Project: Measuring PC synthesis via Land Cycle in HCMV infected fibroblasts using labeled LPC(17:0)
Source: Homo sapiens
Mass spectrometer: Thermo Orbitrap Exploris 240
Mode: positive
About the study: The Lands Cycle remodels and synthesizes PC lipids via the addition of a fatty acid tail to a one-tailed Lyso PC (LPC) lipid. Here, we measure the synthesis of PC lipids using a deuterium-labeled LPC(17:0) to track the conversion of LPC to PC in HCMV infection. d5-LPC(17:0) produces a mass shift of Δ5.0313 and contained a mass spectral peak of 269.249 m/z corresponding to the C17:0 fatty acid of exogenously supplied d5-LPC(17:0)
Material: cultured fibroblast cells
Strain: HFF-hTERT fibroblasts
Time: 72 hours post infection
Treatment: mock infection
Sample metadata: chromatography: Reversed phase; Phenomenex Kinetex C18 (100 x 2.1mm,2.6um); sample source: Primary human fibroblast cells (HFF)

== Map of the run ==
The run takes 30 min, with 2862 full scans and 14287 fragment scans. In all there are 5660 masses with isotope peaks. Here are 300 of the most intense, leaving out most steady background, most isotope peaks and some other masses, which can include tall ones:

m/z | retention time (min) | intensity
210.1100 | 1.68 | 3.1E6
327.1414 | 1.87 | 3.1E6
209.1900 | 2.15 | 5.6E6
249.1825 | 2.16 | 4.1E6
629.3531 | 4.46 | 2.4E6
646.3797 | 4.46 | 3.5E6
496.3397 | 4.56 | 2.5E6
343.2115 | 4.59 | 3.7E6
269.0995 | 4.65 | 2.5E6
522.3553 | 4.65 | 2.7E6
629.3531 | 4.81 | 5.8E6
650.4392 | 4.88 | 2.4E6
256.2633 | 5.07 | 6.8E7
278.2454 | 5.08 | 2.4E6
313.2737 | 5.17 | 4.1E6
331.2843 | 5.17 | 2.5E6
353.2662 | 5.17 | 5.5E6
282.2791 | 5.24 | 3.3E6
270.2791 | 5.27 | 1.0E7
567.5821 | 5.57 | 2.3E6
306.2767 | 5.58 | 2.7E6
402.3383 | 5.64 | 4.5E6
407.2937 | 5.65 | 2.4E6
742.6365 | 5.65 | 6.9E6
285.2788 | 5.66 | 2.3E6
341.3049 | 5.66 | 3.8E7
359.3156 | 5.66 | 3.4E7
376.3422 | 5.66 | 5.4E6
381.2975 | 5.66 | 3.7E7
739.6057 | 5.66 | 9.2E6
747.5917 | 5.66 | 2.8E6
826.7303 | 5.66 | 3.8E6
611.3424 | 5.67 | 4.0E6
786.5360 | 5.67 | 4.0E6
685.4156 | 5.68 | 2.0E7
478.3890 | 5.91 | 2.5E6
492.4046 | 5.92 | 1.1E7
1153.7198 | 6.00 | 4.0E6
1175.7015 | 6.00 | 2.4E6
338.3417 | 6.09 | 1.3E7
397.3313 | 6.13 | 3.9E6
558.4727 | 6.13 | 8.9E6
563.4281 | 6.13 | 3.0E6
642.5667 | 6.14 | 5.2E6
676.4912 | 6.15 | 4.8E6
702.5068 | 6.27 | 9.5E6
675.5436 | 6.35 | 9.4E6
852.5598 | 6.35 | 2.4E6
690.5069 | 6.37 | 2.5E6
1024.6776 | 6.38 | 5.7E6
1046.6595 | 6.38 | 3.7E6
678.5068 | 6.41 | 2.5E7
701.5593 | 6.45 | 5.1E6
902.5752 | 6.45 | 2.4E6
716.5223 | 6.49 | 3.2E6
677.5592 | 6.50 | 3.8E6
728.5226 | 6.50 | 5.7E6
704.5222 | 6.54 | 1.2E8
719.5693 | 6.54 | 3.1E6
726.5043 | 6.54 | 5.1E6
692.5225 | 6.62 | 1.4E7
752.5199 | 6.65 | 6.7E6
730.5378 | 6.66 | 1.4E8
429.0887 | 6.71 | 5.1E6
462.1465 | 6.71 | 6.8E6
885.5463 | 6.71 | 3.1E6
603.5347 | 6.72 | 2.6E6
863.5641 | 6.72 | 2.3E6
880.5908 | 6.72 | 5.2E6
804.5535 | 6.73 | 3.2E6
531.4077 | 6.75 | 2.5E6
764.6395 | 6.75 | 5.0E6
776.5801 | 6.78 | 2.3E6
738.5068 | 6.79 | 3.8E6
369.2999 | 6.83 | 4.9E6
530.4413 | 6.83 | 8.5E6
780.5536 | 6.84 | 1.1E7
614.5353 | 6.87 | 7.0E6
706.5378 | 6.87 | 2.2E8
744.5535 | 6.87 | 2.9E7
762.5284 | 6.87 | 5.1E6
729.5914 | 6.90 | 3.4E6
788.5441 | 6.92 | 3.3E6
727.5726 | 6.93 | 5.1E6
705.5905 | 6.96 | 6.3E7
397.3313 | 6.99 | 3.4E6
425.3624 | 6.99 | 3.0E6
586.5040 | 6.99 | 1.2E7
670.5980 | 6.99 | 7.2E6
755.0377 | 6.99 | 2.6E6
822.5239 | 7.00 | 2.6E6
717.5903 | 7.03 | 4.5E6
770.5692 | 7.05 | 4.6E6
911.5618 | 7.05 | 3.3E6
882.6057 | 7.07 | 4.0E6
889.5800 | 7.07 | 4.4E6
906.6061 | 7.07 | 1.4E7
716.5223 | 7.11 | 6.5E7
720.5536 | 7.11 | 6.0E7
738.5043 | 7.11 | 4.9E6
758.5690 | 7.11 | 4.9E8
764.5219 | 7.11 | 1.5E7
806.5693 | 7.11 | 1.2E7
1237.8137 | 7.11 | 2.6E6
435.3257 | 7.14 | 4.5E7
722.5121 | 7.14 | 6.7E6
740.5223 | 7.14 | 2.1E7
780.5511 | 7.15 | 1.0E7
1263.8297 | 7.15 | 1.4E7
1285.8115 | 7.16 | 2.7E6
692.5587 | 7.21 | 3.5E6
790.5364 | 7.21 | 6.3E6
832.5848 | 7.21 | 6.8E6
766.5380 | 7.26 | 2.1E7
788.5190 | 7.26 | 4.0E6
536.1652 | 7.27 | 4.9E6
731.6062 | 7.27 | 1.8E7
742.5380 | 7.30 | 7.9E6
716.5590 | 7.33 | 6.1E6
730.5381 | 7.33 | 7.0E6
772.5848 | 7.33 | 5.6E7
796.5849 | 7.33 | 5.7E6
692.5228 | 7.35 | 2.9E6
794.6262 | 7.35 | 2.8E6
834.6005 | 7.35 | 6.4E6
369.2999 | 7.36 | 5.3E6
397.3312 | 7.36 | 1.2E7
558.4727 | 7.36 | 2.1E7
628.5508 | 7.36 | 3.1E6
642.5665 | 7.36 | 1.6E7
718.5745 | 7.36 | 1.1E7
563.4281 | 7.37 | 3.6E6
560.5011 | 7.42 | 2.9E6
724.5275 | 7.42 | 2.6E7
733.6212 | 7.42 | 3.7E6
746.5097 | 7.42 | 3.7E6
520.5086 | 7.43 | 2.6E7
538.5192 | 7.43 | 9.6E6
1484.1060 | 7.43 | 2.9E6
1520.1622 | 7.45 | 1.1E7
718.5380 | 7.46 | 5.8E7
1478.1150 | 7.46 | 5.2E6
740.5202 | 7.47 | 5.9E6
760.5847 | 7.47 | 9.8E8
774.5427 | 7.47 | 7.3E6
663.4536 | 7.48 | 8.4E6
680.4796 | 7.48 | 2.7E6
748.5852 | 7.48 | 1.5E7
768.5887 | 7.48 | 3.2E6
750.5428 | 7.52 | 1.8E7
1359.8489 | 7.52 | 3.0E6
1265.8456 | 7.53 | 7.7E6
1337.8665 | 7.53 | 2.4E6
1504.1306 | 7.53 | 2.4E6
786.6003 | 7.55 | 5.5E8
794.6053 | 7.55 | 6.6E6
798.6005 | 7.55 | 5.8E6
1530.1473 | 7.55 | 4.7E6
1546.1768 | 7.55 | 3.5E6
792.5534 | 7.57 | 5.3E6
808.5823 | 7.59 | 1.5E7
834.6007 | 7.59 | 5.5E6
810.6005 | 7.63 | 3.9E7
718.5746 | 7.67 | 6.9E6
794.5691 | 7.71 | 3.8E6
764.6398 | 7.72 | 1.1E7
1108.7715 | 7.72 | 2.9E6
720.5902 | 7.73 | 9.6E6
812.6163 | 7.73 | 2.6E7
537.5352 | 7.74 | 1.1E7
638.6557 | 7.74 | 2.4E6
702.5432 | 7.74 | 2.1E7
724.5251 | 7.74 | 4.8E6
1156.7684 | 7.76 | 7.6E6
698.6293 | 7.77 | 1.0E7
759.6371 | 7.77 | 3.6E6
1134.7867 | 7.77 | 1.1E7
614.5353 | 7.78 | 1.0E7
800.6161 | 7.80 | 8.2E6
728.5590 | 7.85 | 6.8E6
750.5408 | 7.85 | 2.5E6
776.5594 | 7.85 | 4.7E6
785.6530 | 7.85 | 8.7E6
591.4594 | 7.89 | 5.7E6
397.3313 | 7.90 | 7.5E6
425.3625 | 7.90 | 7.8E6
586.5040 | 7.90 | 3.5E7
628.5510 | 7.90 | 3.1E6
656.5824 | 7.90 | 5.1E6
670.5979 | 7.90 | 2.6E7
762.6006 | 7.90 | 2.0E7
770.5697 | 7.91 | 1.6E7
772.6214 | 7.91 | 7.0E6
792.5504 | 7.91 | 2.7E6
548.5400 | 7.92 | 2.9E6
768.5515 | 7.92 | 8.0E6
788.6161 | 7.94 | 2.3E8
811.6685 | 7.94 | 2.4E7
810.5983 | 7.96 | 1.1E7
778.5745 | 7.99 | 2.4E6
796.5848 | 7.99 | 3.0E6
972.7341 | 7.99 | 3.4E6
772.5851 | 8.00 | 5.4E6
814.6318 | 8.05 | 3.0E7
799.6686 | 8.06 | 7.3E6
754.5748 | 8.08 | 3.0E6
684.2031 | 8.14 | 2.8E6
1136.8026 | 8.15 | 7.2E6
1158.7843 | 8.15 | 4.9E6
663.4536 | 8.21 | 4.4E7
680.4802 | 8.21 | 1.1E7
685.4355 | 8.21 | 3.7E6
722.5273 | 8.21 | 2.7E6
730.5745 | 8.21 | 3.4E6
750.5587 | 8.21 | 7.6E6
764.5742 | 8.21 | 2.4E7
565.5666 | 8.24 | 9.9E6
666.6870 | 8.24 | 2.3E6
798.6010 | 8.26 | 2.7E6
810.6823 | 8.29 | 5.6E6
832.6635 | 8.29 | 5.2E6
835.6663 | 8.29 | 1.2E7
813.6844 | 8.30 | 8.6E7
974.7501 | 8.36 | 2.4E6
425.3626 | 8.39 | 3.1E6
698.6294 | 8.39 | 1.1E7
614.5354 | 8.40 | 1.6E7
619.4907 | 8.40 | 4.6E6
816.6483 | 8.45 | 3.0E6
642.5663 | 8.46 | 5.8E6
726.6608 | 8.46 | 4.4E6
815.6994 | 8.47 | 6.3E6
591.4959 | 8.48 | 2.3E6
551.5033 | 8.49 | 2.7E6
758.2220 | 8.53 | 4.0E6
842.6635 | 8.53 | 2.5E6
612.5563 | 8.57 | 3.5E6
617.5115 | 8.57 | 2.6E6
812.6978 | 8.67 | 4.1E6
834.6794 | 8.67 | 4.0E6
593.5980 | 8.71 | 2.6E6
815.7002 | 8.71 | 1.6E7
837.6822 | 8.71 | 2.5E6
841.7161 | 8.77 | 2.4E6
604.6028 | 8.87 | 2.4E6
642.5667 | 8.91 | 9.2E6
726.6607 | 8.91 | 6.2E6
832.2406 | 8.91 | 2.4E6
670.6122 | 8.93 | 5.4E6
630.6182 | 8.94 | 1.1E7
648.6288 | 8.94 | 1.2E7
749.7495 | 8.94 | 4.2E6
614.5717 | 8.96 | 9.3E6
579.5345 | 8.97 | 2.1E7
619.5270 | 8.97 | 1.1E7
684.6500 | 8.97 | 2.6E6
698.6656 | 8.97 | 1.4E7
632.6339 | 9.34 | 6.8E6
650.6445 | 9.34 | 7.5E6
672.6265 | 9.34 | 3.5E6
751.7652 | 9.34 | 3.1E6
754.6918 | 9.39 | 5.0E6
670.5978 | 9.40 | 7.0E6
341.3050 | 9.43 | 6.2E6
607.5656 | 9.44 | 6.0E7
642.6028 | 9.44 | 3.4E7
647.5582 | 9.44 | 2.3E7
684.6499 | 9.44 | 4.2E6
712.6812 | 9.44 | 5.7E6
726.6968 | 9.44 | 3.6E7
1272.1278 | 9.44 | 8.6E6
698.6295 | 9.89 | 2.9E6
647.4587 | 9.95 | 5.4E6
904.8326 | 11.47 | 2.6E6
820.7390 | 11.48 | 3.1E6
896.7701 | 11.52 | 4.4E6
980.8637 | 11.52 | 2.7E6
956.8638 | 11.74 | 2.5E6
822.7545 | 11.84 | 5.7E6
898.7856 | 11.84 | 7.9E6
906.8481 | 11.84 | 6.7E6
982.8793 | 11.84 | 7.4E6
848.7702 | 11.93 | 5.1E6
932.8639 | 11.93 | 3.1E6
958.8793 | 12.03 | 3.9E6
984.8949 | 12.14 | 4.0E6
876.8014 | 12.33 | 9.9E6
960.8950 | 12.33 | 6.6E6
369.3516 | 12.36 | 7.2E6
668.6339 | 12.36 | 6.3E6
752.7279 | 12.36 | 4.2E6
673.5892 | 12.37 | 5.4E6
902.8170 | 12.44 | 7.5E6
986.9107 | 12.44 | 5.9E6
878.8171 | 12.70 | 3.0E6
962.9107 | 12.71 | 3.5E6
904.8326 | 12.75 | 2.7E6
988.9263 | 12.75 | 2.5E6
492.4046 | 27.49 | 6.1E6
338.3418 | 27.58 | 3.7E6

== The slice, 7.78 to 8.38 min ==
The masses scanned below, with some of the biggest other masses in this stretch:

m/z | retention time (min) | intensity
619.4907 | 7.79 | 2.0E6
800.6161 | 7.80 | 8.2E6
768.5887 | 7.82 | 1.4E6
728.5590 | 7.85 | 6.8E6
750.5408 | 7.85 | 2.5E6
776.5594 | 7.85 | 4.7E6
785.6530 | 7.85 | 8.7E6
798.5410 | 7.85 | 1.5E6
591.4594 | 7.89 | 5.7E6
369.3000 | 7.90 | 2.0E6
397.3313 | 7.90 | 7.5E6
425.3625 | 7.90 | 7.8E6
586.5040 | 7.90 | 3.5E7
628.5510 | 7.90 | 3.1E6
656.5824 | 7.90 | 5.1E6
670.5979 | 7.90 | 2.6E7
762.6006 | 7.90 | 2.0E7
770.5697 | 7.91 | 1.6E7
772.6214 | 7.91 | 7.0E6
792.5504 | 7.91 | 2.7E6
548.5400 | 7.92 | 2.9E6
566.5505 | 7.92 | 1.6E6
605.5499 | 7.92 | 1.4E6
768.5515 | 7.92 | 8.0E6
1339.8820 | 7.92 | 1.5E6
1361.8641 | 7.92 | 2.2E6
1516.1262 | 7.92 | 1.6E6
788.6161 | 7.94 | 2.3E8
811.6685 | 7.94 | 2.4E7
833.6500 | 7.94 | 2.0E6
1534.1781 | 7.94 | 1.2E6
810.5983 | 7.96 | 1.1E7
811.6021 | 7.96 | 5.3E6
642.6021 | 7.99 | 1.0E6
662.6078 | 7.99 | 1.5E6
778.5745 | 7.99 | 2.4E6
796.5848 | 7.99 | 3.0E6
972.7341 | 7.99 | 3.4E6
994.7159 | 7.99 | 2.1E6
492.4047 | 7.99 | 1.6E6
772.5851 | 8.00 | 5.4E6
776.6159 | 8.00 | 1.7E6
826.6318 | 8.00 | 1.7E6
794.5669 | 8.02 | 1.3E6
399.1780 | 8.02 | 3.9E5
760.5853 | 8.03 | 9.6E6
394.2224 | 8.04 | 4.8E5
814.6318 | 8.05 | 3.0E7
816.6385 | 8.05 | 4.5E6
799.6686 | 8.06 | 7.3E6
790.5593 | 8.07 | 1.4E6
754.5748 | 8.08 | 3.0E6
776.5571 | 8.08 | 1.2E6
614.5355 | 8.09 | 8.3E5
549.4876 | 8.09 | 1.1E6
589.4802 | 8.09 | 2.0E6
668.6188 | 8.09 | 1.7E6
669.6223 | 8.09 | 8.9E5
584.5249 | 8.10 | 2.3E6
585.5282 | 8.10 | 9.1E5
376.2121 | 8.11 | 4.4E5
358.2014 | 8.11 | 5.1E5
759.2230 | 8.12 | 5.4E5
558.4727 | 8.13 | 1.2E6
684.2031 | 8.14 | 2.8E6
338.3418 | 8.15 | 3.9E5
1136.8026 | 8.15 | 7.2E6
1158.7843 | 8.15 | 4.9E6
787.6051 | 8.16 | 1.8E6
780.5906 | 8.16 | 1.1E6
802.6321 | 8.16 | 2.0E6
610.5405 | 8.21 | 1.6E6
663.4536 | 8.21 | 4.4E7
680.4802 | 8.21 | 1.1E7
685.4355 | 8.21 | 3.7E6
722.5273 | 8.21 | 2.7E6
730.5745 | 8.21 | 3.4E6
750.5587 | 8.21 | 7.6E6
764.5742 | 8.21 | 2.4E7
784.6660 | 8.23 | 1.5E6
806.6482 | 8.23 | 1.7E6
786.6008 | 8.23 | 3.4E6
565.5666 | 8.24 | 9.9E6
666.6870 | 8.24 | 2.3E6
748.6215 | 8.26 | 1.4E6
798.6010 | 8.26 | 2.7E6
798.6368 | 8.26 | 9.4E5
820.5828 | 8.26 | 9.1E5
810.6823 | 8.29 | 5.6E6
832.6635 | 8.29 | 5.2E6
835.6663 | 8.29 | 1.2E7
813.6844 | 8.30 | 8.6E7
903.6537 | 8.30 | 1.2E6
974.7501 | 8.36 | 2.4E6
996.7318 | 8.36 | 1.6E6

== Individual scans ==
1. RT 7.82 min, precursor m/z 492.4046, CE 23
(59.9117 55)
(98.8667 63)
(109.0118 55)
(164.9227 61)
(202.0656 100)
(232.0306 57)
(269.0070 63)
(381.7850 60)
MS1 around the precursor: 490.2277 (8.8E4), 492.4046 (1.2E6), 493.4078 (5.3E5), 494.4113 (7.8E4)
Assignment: Ion formula probably C30H54NO4+. This scan alone may not settle the call. Some main peaks are unassigned, so the spectrum may be mixed.

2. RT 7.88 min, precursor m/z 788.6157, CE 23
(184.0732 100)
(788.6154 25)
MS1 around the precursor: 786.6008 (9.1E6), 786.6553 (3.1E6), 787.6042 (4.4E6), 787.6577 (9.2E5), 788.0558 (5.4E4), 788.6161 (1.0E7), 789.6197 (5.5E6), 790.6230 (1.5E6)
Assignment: Lipid PC 36:1 (C44H86NO8P, [M+H]+); chains and positions are not fixed.
Peak assignments: 788.6154 precursor | 184.0732 C5H15NO4P+

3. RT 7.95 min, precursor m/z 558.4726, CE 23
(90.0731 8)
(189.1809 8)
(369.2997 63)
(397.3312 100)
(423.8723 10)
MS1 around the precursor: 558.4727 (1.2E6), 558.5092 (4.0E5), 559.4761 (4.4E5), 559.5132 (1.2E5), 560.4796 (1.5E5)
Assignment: Ion formula probably C32H64NO6+.
Peak assignments: 397.3312 C24H45O4+ (C8H19NO2 lost) | 369.2997 C22H41O4+ (C10H23NO2 lost)

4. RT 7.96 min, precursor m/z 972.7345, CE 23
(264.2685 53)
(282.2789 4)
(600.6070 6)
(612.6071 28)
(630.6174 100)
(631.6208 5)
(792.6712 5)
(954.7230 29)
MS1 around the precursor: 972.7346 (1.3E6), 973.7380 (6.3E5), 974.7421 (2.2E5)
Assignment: Hex2Cer 18:1;O2/24:1, C54H101NO13, [M+H]+ (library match).
Peak assignments: 954.7230 C54H100NO12+ (H2O lost) | 630.6174 C42H80NO2+ | 612.6071 C42H78NO+ | 600.6070 C41H78NO+ | 282.2789 C18H36NO+ | 264.2685 C18H34N+

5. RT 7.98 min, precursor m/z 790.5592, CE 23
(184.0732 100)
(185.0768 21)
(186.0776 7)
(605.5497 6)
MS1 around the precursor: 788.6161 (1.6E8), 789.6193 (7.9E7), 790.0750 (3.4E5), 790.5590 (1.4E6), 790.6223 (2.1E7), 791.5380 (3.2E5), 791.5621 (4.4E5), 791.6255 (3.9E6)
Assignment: Ion C42H81NO10P+, likely [M+H]+ of C42H80NO10P; structure open.
Peak assignments: 605.5497 C39H73O4+ (C3H8NO6P lost) | 184.0732 C5H15NO4P+

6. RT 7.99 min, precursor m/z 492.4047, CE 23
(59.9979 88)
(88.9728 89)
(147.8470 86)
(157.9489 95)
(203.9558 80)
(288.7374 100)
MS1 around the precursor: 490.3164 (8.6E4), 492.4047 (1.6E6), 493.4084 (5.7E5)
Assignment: Ion formula probably C30H54NO4+. This scan alone may not settle the call. Some main peaks are unassigned, so the spectrum may be mixed.

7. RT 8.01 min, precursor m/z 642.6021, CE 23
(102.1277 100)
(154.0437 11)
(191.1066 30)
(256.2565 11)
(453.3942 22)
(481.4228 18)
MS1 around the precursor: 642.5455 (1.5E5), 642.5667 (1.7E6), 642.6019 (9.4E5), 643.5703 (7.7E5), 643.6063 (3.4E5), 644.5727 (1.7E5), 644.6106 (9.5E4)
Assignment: Formula candidates: C39H80NO5+ 0.24. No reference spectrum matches. The spectrum may be mixed.

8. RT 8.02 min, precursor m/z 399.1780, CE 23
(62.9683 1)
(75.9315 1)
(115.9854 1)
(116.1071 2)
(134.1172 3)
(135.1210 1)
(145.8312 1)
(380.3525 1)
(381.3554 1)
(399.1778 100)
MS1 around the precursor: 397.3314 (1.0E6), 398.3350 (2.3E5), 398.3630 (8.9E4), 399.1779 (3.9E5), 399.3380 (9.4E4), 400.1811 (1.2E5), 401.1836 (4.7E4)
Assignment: Ion formula probably C21H28NaO6+. Another ion of the same compound would help confirm this.

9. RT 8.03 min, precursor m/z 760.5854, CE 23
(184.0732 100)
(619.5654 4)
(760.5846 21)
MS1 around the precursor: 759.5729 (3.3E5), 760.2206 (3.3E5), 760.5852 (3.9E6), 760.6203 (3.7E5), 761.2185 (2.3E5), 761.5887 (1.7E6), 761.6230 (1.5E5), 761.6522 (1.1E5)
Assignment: Ion C42H83NO8P+, likely [M+H]+ of C42H82NO8P; structure open. Likely class: Glycerophospholipids.
Peak assignments: 760.5846 precursor | 184.0732 C5H15NO4P+

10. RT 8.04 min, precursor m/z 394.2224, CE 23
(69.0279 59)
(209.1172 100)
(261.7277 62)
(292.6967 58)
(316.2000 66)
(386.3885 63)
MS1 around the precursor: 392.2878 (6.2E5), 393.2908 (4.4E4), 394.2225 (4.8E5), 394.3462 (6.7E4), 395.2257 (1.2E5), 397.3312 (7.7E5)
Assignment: Ion formula probably C21H32NO6+. This scan alone may not settle the call.

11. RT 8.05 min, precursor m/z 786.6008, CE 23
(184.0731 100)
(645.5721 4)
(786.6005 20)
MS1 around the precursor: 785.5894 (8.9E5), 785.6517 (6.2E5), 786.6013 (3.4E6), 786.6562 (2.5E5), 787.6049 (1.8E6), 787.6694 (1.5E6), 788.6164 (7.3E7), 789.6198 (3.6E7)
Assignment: The ion is C44H85NO8P+.
Peak assignments: 786.6005 precursor | 184.0731 C5H15NO4P+

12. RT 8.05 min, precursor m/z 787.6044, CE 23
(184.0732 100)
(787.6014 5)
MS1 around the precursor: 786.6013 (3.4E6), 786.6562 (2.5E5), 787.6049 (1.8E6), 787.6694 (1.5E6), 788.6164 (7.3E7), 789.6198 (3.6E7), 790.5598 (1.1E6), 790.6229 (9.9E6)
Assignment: The ion is C44H85NO8P+. Likely class: Glycerophospholipids. What was isolated is the M+1 isotope of that ion.

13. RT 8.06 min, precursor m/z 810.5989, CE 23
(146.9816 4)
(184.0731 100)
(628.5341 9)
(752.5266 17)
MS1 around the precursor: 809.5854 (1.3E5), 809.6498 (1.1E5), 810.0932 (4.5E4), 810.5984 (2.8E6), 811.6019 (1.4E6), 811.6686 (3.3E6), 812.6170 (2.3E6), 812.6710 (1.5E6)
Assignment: Appears at about the same time as scan 2, and the two masses fit one molecule, C44H86NO8P, as [M+H]+ there and [M+Na]+ here. The ion is then C44H86NNaO8P+.

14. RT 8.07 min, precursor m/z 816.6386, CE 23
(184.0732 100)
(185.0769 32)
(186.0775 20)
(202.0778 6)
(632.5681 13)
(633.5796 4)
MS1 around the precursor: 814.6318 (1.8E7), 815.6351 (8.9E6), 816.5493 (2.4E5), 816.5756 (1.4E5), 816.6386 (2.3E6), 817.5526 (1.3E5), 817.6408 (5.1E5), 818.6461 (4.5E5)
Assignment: Probably PC 38:2, C46H88NO8P, as [M+H]+. What was isolated is the M+2 isotope of that ion.

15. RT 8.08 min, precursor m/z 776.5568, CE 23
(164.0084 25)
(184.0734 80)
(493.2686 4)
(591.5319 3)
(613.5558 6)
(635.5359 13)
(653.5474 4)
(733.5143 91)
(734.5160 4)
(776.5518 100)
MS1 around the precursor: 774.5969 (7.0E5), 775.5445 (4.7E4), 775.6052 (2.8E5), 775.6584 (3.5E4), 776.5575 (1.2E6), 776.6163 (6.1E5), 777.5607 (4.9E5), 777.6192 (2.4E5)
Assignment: The ion is C43H80NNaO7P+. Another ion of the same compound would help confirm this.
Peak assignments: 776.5518 precursor | 733.5143 C41H75NaO7P+ (C2H5N lost) | 635.5359 C41H72NaO3+ (C2H8NO4P lost) | 613.5558 C41H73O3+ (C2H7NNaO4P lost) | 493.2686 C25H43NaO6P+ | 164.0084 C2H8NNaO4P+

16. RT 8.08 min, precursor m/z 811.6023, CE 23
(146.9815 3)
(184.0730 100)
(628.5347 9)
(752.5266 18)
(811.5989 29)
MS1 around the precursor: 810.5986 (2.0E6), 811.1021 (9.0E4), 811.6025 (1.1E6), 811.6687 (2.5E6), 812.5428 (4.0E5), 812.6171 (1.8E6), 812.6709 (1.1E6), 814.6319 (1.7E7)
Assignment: The ion is C44H86NNaO8P+. What was isolated is the M+1 isotope of that ion. The spectrum may be mixed.

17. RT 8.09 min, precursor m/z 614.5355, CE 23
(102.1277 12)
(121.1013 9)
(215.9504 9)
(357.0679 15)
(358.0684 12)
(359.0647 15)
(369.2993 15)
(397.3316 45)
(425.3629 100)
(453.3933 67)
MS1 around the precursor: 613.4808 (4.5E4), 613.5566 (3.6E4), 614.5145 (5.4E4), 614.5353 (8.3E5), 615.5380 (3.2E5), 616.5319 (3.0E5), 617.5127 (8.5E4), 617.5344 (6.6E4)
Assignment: The ion is C36H72NO6+.
Peak assignments: 453.3933 C28H53O4+ (C8H19NO2 lost) | 425.3629 C26H49O4+ (C10H23NO2 lost) | 397.3316 C24H45O4+ | 369.2993 C22H41O4+ | 121.1013 C9H13+

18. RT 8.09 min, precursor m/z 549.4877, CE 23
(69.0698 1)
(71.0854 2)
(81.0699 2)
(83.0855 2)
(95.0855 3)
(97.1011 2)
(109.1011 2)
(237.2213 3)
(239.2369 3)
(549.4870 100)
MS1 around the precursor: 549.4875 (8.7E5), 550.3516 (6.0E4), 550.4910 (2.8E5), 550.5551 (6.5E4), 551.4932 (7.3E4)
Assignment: The ion is C35H65O4+.
Peak assignments: 549.4870 precursor | 239.2369 C16H31O+ | 237.2213 C16H29O+ | 109.1011 C8H13+ | 97.1011 C7H13+ | 95.0855 C7H11+ | 83.0855 C6H11+ | 81.0699 C6H9+ | 71.0854 C5H11+ | 69.0698 C5H9+

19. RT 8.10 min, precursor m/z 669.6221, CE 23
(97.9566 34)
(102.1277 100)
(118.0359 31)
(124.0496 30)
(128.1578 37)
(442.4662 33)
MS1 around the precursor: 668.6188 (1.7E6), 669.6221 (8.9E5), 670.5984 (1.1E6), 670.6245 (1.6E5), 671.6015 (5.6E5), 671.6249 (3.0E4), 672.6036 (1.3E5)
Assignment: Ion formula probably C41H82NO5+. What was isolated is the M+1 isotope of that ion.

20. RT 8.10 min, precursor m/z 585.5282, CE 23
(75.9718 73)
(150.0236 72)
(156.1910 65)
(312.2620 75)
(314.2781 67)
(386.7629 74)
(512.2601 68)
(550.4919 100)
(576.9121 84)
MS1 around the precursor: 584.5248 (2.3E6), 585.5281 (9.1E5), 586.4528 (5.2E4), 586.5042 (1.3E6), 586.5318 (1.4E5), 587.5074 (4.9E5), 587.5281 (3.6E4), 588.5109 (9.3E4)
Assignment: The ion is C35H70NO5+. What was isolated is the M+1 isotope of that ion.

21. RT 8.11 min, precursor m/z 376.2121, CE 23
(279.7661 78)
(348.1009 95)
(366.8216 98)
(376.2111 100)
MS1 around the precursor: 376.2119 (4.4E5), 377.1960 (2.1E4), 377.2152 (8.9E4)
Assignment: Ion formula probably C21H30NO5+. Another ion of the same compound would help confirm this. Some main peaks are unassigned, so the spectrum may be mixed.

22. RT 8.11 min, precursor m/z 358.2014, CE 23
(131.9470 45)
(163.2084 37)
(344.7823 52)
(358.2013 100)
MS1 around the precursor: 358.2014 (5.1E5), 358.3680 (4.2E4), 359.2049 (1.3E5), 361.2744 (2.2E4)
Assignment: The ion is C21H28NO4+. This scan alone may not settle the call.

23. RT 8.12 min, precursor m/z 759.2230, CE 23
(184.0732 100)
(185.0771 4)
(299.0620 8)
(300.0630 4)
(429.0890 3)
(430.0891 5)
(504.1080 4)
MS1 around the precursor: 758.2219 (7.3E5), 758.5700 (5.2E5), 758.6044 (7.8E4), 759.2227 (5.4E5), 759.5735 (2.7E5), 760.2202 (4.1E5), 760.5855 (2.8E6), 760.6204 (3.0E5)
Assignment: No formula scored well. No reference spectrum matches. The spectrum may be mixed.

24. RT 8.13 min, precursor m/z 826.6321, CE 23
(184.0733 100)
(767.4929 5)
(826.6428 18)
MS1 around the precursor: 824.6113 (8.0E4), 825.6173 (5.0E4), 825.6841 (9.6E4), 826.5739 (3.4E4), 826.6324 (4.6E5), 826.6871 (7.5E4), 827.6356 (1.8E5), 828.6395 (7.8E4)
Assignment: Ion formula probably C47H89NO8P+. Likely class: Glycerophospholipids.
Peak assignments: 184.0733 C5H15NO4P+

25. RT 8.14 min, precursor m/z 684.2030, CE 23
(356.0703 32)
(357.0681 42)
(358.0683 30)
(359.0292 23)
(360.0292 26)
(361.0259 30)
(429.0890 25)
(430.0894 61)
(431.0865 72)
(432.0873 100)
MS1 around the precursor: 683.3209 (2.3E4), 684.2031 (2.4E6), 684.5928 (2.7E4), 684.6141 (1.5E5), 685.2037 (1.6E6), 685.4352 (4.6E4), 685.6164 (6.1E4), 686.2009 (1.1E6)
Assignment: Likely siloxane background ion. This scan alone may not settle the call.

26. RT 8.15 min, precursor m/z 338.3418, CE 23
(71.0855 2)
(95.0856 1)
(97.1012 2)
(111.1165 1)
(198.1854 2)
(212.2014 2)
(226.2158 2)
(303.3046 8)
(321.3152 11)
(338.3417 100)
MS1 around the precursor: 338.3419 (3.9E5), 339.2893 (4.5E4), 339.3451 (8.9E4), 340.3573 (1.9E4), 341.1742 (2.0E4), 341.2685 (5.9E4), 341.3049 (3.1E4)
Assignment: Tentatively the lipid FA 22:1 amide (C22H43NO, [M+H]+).
Peak assignments: 338.3417 precursor | 321.3152 C22H41O+ (NH3 lost) | 303.3046 C22H39+ (H2O + NH3 lost) | 226.2158 C14H28NO+ (C8H16 lost) | 212.2014 C13H26NO+ (C9H18 lost) | 198.1854 C12H24NO+ (C10H20 lost) | 111.1165 C8H15+ | 97.1012 C7H13+ | 95.0856 C7H11+ | 71.0855 C5H11+

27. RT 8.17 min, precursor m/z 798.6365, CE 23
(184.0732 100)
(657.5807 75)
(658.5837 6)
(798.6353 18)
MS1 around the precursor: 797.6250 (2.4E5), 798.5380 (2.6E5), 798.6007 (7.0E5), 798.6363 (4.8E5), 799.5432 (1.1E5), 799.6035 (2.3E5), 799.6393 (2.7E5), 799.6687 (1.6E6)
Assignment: Ion formula probably C46H89NO7P+. The spectrum may be mixed.
Peak assignments: 798.6353 precursor | 657.5807 C43H77O4+ | 184.0732 C5H15NO4P+

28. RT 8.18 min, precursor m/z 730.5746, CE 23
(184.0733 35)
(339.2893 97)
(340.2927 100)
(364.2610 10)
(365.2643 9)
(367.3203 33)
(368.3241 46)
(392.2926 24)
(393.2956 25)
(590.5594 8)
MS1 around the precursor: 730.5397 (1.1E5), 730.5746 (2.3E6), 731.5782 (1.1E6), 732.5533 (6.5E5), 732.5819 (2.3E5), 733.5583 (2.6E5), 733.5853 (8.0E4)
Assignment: The ion is C41H81NO7P+.
Peak assignments: 392.2926 C20H43NO4P+ | 367.3203 C23H43O3+ | 364.2610 C18H39NO4P+ | 339.2893 C21H39O3+ | 184.0733 C5H15NO4P+

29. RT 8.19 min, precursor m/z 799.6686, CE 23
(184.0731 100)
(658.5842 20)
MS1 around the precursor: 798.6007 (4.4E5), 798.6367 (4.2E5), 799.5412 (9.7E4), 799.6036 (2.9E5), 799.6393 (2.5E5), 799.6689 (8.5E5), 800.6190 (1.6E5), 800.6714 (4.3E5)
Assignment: Lipid SM 41:2;O2 (C46H91N2O6P, [M+H]+); chains and positions are not fixed.
Peak assignments: 184.0731 C5H15NO4P+

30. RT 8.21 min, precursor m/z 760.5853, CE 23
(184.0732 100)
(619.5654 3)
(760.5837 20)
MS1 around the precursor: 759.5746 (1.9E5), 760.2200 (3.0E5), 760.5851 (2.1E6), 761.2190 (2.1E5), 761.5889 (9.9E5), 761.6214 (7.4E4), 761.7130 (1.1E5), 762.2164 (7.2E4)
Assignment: [M+H]+ of PC 34:1, C42H82NO8P (rule-based lipid annotation).
Peak assignments: 760.5837 precursor | 184.0732 C5H15NO4P+

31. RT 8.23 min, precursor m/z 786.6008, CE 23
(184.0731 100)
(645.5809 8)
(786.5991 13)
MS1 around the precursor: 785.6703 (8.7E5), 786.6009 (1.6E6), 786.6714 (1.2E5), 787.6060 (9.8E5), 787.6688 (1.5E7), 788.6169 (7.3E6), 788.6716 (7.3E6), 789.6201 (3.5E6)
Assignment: The ion is C44H85NO8P+.
Peak assignments: 786.5991 precursor | 645.5809 C42H77O4+ (C2H8NO4P lost) | 184.0731 C5H15NO4P+

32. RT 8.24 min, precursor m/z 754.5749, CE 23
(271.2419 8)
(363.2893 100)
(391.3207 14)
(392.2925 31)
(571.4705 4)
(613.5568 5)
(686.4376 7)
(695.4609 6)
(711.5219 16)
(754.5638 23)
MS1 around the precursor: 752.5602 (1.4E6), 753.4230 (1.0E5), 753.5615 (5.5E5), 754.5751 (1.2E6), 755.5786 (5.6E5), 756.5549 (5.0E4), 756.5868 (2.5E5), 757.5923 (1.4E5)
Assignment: Ion C43H81NO7P+, likely [M+H]+ of C43H80NO7P; structure open.
Peak assignments: 613.5568 C41H73O3+ (C2H8NO4P lost) | 571.4705 C37H63O4+ | 392.2925 C20H43NO4P+ | 391.3207 C25H43O3+ | 363.2893 C23H39O3+ | 271.2419 C20H31+

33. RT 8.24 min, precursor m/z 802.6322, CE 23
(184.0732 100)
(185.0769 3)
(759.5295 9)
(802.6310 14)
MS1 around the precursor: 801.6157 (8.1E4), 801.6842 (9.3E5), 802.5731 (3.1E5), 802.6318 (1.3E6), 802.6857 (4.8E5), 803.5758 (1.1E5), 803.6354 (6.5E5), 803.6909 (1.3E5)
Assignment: Lipid: PC 37:1 (C45H88NO8P, [M+H]+). Only the total of carbons and double bonds is known.
Peak assignments: 802.6310 precursor | 184.0732 C5H15NO4P+

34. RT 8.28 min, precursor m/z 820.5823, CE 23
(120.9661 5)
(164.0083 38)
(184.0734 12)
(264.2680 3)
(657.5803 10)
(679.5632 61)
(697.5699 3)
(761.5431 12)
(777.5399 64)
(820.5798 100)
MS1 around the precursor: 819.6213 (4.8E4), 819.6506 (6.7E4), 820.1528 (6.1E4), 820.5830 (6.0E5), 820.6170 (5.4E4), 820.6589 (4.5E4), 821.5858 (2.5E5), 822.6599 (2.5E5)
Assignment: The ion is C45H84NNaO8P+.
Peak assignments: 820.5798 precursor | 777.5399 C43H79NaO8P+ (C2H5N lost) | 761.5431 C43H79NaO7P+ (C2H5NO lost) | 679.5632 C43H76NaO4+ (C2H8NO4P lost) | 264.2680 C18H34N+ | 164.0083 C2H8NNaO4P+

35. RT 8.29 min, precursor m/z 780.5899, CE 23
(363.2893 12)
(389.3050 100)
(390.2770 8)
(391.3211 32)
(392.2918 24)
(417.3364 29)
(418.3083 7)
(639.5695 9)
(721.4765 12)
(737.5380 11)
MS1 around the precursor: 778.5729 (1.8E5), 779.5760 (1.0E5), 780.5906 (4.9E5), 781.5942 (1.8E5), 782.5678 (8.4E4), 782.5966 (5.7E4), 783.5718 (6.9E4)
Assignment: The ion is C45H83NO7P+.
Peak assignments: 639.5695 C43H75O3+ (C2H8NO4P lost) | 418.3083 C22H45NO4P+ | 417.3364 C27H45O3+ | 392.2918 C20H43NO4P+ | 391.3211 C25H43O3+ | 390.2770 C20H41NO4P+ | 389.3050 C25H41O3+ | 363.2893 C23H39O3+

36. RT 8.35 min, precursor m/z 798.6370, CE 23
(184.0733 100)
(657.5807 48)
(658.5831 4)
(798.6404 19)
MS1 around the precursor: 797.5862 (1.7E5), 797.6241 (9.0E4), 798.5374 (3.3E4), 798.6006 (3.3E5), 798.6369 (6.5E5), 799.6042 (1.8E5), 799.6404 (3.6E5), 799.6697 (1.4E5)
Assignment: Lipid: PC O-38:3 (C46H88NO7P, [M+H]+).
Peak assignments: 798.6404 precursor | 657.5807 C43H77O4+ | 184.0733 C5H15NO4P+

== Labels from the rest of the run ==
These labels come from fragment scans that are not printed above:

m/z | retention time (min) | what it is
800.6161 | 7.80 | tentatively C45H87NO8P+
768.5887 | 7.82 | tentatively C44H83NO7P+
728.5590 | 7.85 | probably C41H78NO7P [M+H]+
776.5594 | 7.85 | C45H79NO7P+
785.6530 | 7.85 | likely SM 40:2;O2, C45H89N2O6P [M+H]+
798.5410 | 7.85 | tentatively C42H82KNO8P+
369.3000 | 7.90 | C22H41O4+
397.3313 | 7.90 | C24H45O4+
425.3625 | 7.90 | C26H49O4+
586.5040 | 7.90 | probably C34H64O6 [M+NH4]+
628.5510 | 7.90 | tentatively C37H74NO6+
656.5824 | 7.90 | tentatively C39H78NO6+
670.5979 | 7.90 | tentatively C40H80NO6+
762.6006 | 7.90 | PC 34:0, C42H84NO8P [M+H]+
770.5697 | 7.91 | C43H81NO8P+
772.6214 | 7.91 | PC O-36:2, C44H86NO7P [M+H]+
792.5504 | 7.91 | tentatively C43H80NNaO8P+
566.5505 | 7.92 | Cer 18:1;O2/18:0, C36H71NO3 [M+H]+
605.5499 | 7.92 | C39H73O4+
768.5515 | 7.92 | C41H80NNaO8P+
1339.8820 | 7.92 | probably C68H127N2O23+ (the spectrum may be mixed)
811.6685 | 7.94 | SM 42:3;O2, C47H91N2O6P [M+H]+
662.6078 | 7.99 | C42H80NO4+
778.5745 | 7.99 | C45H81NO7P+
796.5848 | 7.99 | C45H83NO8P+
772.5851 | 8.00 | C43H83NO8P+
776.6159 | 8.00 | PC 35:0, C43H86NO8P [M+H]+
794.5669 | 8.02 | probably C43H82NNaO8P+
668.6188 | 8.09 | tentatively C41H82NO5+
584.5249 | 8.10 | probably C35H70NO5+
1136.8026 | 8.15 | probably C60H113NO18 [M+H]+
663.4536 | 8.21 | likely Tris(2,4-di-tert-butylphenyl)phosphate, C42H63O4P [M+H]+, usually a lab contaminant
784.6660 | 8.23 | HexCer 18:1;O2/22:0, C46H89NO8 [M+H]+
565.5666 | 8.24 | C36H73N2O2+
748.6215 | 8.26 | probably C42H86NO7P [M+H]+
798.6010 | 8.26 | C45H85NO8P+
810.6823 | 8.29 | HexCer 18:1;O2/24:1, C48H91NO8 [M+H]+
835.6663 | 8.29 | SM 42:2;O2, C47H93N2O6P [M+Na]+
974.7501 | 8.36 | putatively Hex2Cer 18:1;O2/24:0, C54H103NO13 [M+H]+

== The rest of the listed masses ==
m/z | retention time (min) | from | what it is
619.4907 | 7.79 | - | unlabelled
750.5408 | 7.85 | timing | probably [M+Na]+ of the molecule that gives 728.5590 (C41H78NO7P)
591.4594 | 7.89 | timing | probably [M+Na]+ of the molecule that gives 586.5040 (C34H64O6)
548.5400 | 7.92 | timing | probably [M+H-H2O]+ of the molecule that gives 566.5505 (Cer 18:1;O2/18:0)
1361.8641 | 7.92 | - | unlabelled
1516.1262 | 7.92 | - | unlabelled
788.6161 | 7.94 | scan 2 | PC 36:1, C44H86NO8P [M+H]+
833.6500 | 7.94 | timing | probably [M+Na]+ of the molecule that gives 811.6685 (SM 42:3;O2)
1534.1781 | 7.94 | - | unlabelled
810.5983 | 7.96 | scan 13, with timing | probably [M+Na]+ of the molecule that gives 788.6161 (PC 36:1)
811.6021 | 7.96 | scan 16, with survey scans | probably an isotope peak of 810.5983
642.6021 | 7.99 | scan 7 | unlabelled
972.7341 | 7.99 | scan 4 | putatively Hex2Cer 18:1;O2/24:1, C54H101NO13 [M+H]+
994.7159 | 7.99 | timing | probably [M+Na]+ of the molecule that gives 972.7341 (putatively Hex2Cer 18:1;O2/24:1)
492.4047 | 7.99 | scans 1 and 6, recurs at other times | tentatively C30H54NO4+ (the spectrum may be mixed) (perhaps background, or a peak's tail)
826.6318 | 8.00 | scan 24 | tentatively C47H89NO8P+
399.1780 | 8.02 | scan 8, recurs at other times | tentatively C21H28NaO6+ (perhaps background, or a peak's tail)
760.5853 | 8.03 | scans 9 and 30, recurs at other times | PC 34:1, C42H82NO8P [M+H]+ (perhaps background, or a peak's tail)
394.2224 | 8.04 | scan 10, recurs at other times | tentatively C21H32NO6+ (perhaps background, or a peak's tail)
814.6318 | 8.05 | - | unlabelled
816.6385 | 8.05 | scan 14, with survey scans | probably an isotope peak of 814.6318
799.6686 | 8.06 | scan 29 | SM 41:2;O2, C46H91N2O6P [M+H]+
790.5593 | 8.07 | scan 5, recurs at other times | probably C42H80NO10P [M+H]+ (perhaps background, or a peak's tail)
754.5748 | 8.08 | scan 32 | probably C43H80NO7P [M+H]+
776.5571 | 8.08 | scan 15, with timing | probably [M+Na]+ of the molecule that gives 754.5748 (C43H80NO7P)
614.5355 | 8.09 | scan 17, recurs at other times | C36H72NO6+ (perhaps background, or a peak's tail)
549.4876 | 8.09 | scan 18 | C35H65O4+
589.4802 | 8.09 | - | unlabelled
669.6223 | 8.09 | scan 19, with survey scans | probably an isotope peak of 668.6188
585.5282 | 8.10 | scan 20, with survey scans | probably an isotope peak of 584.5249
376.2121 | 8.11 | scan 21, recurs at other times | tentatively C21H30NO5+ (the spectrum may be mixed) (perhaps background, or a peak's tail)
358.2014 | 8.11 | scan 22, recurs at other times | probably C21H28NO4+ (perhaps background, or a peak's tail)
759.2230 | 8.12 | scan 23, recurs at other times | unlabelled (perhaps background, or a peak's tail)
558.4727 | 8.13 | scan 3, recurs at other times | tentatively C32H64NO6+ (perhaps background, or a peak's tail)
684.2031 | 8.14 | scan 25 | probably a siloxane background ion
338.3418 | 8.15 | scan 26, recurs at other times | tentatively FA 22:1 amide, C22H43NO [M+H]+, usually a lab contaminant (perhaps background, or a peak's tail)
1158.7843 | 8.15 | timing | probably [M+Na]+ of the molecule that gives 1136.8026 (C60H113NO18)
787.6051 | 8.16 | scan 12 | perhaps an isotope peak of C44H85NO8P+
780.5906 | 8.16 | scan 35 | C45H83NO7P+
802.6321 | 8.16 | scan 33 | PC 37:1, C45H88NO8P [M+H]+
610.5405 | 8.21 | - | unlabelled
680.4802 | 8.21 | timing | probably [M+NH4]+ of the molecule that gives 663.4536 (likely Tris(2,4-di-tert-butylphenyl)phosphate), usually a lab contaminant
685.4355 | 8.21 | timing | probably [M+Na]+ of the molecule that gives 663.4536 (likely Tris(2,4-di-tert-butylphenyl)phosphate), usually a lab contaminant
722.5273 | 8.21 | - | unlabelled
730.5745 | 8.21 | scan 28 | C41H81NO7P+
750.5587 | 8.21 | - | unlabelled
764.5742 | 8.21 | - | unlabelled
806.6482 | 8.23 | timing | probably [M+Na]+ of the molecule that gives 784.6660 (HexCer 18:1;O2/22:0)
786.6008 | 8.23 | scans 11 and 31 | C44H85NO8P+
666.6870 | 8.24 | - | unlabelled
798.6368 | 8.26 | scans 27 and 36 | PC O-38:3, C46H88NO7P [M+H]+
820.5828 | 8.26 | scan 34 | C45H84NNaO8P+
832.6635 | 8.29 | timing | probably [M+Na]+ of the molecule that gives 810.6823 (HexCer 18:1;O2/24:1)
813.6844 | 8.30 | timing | probably [M+H]+ of the molecule that gives 835.6663 (SM 42:2;O2)
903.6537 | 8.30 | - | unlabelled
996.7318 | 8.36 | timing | probably [M+Na]+ of the molecule that gives 974.7501 (putatively Hex2Cer 18:1;O2/24:0)

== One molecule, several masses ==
- At 7.85 min, 2 masses probably come from one molecule, C41H78NO7P: 728.5590 [M+H]+ and 750.5408 [M+Na]+.
- At 7.90 min, 2 masses probably come from one molecule, C34H64O6: 586.5040 [M+NH4]+ and 591.4594 [M+Na]+.
- At 7.92 min, 2 masses probably come from one molecule, Cer 18:1;O2/18:0 (C36H71NO3): 566.5505 [M+H]+ and 548.5400 [M+H-H2O]+.
- At 7.94 min, 2 masses probably come from one molecule, PC 36:1 (C44H86NO8P): 788.6161 [M+H]+ and 810.5983 [M+Na]+.
- At 7.94 min, 2 masses probably come from one molecule, SM 42:3;O2 (C47H91N2O6P): 811.6685 [M+H]+ and 833.6500 [M+Na]+.
- At 7.99 min, 2 masses probably come from one molecule, putatively Hex2Cer 18:1;O2/24:1 (C54H101NO13): 972.7341 [M+H]+ and 994.7159 [M+Na]+.
- At 8.08 min, 2 masses probably come from one molecule, C43H80NO7P: 754.5748 [M+H]+ and 776.5571 [M+Na]+.
- At 8.15 min, 2 masses probably come from one molecule, C60H113NO18: 1136.8026 [M+H]+ and 1158.7843 [M+Na]+.
- At 8.21 min, 3 masses probably come from one molecule, likely Tris(2,4-di-tert-butylphenyl)phosphate (C42H63O4P), usually a lab contaminant: 663.4536 [M+H]+, 685.4355 [M+Na]+ and 680.4802 [M+NH4]+.
- At 8.23 min, 2 masses probably come from one molecule, HexCer 18:1;O2/22:0 (C46H89NO8): 784.6660 [M+H]+ and 806.6482 [M+Na]+.
- At 8.29 min, 2 masses probably come from one molecule, SM 42:2;O2 (C47H93N2O6P): 835.6663 [M+Na]+ and 813.6844 [M+H]+.
- At 8.29 min, 2 masses probably come from one molecule, HexCer 18:1;O2/24:1 (C48H91NO8): 810.6823 [M+H]+ and 832.6635 [M+Na]+.
- At 8.36 min, 2 masses probably come from one molecule, putatively Hex2Cer 18:1;O2/24:0 (C54H103NO13): 974.7501 [M+H]+ and 996.7318 [M+Na]+.